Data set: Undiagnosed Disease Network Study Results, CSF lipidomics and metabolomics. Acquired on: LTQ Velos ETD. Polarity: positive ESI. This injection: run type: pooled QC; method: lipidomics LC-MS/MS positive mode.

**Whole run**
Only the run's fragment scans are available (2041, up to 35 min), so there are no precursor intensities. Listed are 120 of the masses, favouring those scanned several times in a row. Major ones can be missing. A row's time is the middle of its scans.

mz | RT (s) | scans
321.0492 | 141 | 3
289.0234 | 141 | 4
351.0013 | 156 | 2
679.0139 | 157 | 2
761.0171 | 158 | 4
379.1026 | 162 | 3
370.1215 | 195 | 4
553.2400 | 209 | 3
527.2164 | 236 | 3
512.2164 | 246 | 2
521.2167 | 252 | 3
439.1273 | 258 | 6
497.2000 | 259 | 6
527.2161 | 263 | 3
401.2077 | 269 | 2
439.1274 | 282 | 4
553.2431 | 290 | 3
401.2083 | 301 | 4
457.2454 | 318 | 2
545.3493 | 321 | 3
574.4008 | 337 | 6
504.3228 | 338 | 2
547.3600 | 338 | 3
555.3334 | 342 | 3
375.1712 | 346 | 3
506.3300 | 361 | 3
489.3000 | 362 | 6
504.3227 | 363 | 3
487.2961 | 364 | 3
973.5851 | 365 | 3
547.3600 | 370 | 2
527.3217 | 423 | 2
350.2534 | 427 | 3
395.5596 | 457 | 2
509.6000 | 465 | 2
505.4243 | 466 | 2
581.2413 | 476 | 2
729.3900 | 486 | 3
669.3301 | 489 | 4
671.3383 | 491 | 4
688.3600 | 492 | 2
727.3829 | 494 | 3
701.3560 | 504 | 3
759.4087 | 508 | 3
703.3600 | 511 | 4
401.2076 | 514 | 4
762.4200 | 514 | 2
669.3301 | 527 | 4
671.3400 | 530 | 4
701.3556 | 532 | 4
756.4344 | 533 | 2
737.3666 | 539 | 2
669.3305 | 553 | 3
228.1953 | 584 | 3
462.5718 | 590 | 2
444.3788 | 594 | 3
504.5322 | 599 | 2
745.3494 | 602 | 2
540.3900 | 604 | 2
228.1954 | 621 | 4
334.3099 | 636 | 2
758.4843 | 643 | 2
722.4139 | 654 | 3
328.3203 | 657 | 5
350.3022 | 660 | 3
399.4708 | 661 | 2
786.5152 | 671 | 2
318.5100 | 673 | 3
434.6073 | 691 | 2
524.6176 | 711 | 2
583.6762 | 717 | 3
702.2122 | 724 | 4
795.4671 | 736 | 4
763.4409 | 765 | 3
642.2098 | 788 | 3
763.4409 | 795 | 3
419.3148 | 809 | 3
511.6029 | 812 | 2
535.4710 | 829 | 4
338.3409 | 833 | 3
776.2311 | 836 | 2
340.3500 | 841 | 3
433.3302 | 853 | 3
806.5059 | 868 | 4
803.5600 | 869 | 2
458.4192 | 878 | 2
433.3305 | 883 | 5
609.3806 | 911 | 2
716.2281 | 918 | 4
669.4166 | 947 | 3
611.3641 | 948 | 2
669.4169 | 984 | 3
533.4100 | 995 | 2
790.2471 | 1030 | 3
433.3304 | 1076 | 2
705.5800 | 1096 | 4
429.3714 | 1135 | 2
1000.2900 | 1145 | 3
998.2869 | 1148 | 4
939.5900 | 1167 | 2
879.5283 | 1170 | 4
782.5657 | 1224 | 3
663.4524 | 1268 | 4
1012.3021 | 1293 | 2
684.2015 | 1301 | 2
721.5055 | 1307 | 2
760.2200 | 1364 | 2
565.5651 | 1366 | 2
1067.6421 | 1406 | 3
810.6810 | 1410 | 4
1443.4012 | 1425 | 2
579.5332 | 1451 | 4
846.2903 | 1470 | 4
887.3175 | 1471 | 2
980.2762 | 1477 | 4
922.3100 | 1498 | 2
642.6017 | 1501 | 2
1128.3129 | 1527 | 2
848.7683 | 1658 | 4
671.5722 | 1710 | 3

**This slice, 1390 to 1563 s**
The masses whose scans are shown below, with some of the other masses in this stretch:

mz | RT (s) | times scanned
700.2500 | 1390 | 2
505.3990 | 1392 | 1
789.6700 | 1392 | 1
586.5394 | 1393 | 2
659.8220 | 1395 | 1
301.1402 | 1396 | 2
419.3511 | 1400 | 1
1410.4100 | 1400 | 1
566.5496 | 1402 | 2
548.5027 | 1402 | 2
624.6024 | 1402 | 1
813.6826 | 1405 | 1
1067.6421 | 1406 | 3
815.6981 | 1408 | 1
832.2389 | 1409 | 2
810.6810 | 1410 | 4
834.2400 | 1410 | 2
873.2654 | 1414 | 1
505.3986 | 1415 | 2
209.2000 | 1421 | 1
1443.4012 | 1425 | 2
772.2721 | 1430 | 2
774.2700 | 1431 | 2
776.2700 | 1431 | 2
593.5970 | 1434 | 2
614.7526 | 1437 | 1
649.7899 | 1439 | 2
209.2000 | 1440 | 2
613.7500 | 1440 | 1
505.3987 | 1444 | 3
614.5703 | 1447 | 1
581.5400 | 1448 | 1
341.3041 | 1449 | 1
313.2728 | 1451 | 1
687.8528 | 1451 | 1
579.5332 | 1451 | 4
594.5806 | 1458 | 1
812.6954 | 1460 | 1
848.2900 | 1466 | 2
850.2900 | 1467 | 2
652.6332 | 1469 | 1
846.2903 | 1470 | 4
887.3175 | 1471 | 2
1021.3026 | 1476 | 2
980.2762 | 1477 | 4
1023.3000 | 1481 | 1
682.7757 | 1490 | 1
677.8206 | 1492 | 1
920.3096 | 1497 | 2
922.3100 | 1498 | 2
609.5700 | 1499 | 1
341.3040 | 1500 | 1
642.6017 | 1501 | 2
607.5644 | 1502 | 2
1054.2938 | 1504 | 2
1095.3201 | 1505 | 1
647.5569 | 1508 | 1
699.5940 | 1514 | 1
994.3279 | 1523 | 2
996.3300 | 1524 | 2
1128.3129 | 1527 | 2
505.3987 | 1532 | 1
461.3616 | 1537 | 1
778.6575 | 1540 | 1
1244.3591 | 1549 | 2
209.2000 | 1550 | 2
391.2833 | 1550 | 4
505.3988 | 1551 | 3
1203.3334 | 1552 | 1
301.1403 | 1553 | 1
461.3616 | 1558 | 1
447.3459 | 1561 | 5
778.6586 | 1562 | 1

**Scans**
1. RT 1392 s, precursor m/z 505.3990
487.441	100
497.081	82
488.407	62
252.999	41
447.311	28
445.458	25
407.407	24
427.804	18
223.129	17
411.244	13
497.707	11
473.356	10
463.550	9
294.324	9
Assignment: Tentative composition C30H53N2O4+. A better scan would help confirm this.

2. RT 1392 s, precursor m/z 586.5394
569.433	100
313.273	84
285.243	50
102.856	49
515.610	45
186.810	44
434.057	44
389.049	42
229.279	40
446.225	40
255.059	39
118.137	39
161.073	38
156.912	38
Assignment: Tentative composition C35H72NO5+.

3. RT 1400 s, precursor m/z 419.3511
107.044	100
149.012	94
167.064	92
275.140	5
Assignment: Tentative composition C27H47O3+. A better scan would help confirm this. Much of the strong signal is not assigned to this ion.

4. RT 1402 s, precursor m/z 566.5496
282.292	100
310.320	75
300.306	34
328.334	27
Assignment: Tentative composition C36H72NO3+.

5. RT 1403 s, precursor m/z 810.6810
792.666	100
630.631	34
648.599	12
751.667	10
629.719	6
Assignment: Tentative composition C48H92NO8+. A better scan would help confirm this.

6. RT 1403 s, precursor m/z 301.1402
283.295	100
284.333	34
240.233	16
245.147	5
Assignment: Ion formula C16H22NaO4+; adduct and structure open. This ion alone may not settle the call.

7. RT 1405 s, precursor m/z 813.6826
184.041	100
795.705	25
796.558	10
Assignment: Tentative composition C47H94N2O6P+. A better scan would help confirm this.

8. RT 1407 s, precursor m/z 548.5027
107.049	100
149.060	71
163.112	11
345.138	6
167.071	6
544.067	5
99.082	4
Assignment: Likely Irganox 1076, CCCCCCCCCCCCCCCCCCOC(=O)CCc1cc(C(C)(C)C)c(O)c(C(C)(C)C)c1 or a close isomer (C35H62O3, [M+NH4]+).
Annotated peaks:
  107.049 = C7H7O+
  149.060 = C9H9O2+
  163.112 = C11H15O+
  167.071 = C9H11O3+

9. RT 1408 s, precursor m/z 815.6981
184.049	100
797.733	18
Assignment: Likely the lipid SM 42:1;O2 (C47H95N2O6P, [M+H]+).

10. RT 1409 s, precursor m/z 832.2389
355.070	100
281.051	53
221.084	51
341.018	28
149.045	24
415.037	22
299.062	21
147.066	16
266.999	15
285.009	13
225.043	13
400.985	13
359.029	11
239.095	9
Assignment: Low-mass fragments fit 149.045 C5H9O5+, 147.066 C6H11O4+.

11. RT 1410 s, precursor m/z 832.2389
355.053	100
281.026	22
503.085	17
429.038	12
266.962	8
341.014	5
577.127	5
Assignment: Reads as siloxane background ion. A better scan would help confirm this.

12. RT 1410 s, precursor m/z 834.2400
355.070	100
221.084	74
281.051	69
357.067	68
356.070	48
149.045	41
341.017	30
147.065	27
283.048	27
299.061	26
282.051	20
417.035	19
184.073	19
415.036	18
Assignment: Low-mass fragments fit 149.045 C5H9O5+, 147.065 C6H11O4+.

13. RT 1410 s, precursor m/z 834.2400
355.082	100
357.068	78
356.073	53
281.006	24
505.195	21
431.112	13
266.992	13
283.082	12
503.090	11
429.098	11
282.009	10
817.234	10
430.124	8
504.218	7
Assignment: Reads as siloxane background ion. A better scan would help confirm this.

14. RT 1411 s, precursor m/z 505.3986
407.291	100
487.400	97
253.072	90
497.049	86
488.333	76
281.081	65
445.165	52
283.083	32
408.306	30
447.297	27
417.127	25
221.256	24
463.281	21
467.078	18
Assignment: Tentative composition C30H53N2O4+. A better scan would help confirm this.

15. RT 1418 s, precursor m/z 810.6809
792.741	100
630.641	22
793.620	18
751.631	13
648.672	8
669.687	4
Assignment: Tentative composition C48H92NO8+. A better scan would help confirm this. Much of the strong signal is not assigned to this ion.

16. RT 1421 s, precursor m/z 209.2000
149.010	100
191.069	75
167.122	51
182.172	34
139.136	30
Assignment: Tentative composition C13H25N2+. A better scan would help confirm this. Much of the strong signal is not assigned to this ion.

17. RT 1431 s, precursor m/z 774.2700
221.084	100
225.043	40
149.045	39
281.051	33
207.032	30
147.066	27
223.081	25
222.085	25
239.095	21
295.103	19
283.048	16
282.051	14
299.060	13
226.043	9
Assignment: Low-mass fragments fit 149.045 C5H9O5+, 147.066 C6H11O4+.

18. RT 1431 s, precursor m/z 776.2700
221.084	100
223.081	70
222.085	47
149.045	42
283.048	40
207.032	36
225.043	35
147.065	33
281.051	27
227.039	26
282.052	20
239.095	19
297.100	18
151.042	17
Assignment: Reads as siloxane background ion.

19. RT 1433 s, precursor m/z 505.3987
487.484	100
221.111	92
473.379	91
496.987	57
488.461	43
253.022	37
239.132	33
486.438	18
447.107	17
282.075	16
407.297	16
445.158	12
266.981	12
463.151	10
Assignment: Tentative composition C30H53N2O4+. A better scan would help confirm this. Much of the strong signal is not assigned to this ion.

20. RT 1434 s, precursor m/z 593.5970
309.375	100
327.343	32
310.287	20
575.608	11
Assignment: Tentative composition C38H77N2O2+. A better scan would help confirm this. Much of the strong signal is not assigned to this ion.

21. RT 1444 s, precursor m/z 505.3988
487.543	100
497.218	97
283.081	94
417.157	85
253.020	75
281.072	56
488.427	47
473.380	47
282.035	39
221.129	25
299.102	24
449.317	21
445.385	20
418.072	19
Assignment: Tentative composition C30H53N2O4+. A better scan would help confirm this. Much of the strong signal is not assigned to this ion.

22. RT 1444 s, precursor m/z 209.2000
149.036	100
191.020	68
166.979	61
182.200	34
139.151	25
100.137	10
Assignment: Tentative composition C13H25N2+. A better scan would help confirm this. Much of the strong signal is not assigned to this ion.

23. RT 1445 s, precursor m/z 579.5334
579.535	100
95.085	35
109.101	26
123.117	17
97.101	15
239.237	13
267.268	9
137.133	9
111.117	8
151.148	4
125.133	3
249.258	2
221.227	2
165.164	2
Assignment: Tentative composition C37H71O4+.
Annotated peaks:
  95.085 = C7H11+
  97.101 = C7H13+
  109.101 = C8H13+
  111.117 = C8H15+
  123.117 = C9H15+
  125.133 = C9H17+
  137.133 = C10H17+
  151.148 = C11H19+
  165.164 = C12H21+
  221.227 = C16H29+
  239.237 = C16H31O+
  249.258 = C18H33+
  267.268 = C18H35O+
  579.535 = C37H71O4+ (precursor)

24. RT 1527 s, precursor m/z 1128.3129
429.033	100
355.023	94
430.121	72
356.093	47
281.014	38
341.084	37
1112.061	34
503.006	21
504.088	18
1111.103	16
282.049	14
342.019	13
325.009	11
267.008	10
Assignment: Reads as siloxane background ion. A better scan would help confirm this.

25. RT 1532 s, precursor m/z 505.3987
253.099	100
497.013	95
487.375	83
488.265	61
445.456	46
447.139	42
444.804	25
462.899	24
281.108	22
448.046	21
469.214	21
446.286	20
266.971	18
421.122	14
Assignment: Tentative composition C30H53N2O4+. A better scan would help confirm this. Much of the strong signal is not assigned to this ion.

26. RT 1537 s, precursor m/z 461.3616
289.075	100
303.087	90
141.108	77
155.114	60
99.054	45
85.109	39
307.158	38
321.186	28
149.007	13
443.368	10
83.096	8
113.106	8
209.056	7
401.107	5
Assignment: Ion formula C29H49O4+; adduct and structure open. A better scan would help confirm this. Much of the strong signal is not assigned to this ion.

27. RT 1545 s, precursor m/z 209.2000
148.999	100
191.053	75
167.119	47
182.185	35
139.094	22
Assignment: Tentative composition C13H25N2+. A better scan would help confirm this. Much of the strong signal is not assigned to this ion.

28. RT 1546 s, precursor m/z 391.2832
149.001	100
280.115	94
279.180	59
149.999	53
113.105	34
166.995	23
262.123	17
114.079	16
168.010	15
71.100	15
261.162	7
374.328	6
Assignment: Ion formula C24H39O4+; adduct and structure open. A better scan would help confirm this. Much of the strong signal is not assigned to this ion.

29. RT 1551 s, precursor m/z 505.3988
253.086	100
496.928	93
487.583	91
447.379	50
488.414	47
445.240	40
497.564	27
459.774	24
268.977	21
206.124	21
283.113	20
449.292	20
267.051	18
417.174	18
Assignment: Tentative composition C30H53N2O4+.

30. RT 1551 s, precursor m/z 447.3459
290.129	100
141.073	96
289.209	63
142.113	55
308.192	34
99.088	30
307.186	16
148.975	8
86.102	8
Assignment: Tentative composition C28H47O4+. A better scan would help confirm this. Much of the strong signal is not assigned to this ion.

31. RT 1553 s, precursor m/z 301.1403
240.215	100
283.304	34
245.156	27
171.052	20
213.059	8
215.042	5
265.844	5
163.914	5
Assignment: Ion formula C16H22NaO4+; adduct and structure open. This ion alone may not settle the call.

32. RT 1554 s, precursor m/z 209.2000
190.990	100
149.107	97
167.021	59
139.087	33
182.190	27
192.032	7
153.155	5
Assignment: Tentative composition C13H25N2+. A better scan would help confirm this. Much of the strong signal is not assigned to this ion.

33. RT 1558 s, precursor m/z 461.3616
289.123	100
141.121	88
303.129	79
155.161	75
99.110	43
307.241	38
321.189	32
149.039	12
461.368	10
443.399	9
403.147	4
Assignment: Tentative composition C29H49O4+. A better scan would help confirm this. Much of the strong signal is not assigned to this ion.

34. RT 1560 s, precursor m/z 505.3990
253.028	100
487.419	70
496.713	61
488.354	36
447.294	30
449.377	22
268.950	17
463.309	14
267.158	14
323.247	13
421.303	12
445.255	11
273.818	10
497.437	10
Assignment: Tentative composition C30H53N2O4+.

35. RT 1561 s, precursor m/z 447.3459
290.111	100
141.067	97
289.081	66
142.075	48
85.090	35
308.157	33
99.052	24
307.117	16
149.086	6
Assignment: Tentative composition C28H47O4+. A better scan would help confirm this. Much of the strong signal is not assigned to this ion.

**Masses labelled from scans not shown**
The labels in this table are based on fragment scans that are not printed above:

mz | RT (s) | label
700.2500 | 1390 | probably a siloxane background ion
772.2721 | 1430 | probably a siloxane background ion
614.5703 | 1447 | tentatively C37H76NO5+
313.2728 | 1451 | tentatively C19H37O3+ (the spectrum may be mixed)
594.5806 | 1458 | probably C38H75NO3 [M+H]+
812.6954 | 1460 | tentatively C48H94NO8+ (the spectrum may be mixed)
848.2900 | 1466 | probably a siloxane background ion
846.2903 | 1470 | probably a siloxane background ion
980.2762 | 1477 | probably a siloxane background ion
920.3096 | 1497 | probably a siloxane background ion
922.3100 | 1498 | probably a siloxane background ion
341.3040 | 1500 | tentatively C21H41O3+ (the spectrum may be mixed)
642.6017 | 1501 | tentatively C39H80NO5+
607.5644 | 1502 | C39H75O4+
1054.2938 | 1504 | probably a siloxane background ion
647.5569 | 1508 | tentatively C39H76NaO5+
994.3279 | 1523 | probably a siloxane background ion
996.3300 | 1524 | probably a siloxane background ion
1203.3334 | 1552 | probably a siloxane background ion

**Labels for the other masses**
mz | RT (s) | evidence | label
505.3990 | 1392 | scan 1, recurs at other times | tentatively C30H53N2O4+ (perhaps background, or a peak's tail)
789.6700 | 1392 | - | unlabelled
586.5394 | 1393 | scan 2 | tentatively C35H72NO5+
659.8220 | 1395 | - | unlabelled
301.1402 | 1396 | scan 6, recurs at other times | probably C16H22NaO4+ (perhaps background, or a peak's tail)
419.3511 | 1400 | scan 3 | tentatively C27H47O3+ (the spectrum may be mixed)
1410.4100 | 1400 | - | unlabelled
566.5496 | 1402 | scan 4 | tentatively C36H72NO3+
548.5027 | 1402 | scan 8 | likely Irganox 1076 or an isomer, C35H62O3 [M+NH4]+, usually a lab contaminant
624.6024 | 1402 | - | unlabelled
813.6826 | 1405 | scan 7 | tentatively C47H94N2O6P+
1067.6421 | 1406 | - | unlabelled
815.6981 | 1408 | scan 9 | likely SM 42:1;O2, C47H95N2O6P [M+H]+
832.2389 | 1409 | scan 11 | probably a siloxane background ion
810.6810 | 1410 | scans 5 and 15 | tentatively C48H92NO8+
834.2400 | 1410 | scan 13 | probably a siloxane background ion
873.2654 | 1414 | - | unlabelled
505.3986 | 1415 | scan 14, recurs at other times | tentatively C30H53N2O4+ (perhaps background, or a peak's tail)
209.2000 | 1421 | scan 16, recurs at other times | tentatively C13H25N2+ (the spectrum may be mixed) (perhaps background, or a peak's tail)
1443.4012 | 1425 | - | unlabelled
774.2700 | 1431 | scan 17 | unlabelled
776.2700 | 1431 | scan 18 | probably a siloxane background ion
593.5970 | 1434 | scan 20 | tentatively C38H77N2O2+ (the spectrum may be mixed)
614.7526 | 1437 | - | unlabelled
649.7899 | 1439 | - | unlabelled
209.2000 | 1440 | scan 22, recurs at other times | tentatively C13H25N2+ (the spectrum may be mixed) (perhaps background, or a peak's tail)
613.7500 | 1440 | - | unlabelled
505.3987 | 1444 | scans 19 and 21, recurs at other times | tentatively C30H53N2O4+ (the spectrum may be mixed) (perhaps background, or a peak's tail)
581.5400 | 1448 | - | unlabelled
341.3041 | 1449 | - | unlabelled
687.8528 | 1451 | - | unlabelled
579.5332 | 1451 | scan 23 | tentatively C37H71O4+
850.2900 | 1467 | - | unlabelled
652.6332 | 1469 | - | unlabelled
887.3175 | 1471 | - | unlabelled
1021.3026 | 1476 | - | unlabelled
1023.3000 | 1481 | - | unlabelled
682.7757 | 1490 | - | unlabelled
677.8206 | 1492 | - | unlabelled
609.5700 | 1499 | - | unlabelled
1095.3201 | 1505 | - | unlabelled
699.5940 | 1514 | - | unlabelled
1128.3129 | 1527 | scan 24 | probably a siloxane background ion
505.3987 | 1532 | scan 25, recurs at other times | tentatively C30H53N2O4+ (the spectrum may be mixed) (perhaps background, or a peak's tail)
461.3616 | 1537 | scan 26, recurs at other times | probably C29H49O4+ (the spectrum may be mixed) (perhaps background, or a peak's tail)
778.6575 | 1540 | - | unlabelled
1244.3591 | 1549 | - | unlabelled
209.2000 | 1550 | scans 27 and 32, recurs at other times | tentatively C13H25N2+ (the spectrum may be mixed) (perhaps background, or a peak's tail)
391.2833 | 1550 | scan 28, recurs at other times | probably C24H39O4+ (the spectrum may be mixed) (perhaps background, or a peak's tail)
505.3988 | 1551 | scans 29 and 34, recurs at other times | tentatively C30H53N2O4+ (perhaps background, or a peak's tail)
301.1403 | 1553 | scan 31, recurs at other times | probably C16H22NaO4+ (perhaps background, or a peak's tail)
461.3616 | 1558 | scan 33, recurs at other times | tentatively C29H49O4+ (the spectrum may be mixed) (perhaps background, or a peak's tail)
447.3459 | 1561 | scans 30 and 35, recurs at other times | tentatively C28H47O4+ (the spectrum may be mixed) (perhaps background, or a peak's tail)
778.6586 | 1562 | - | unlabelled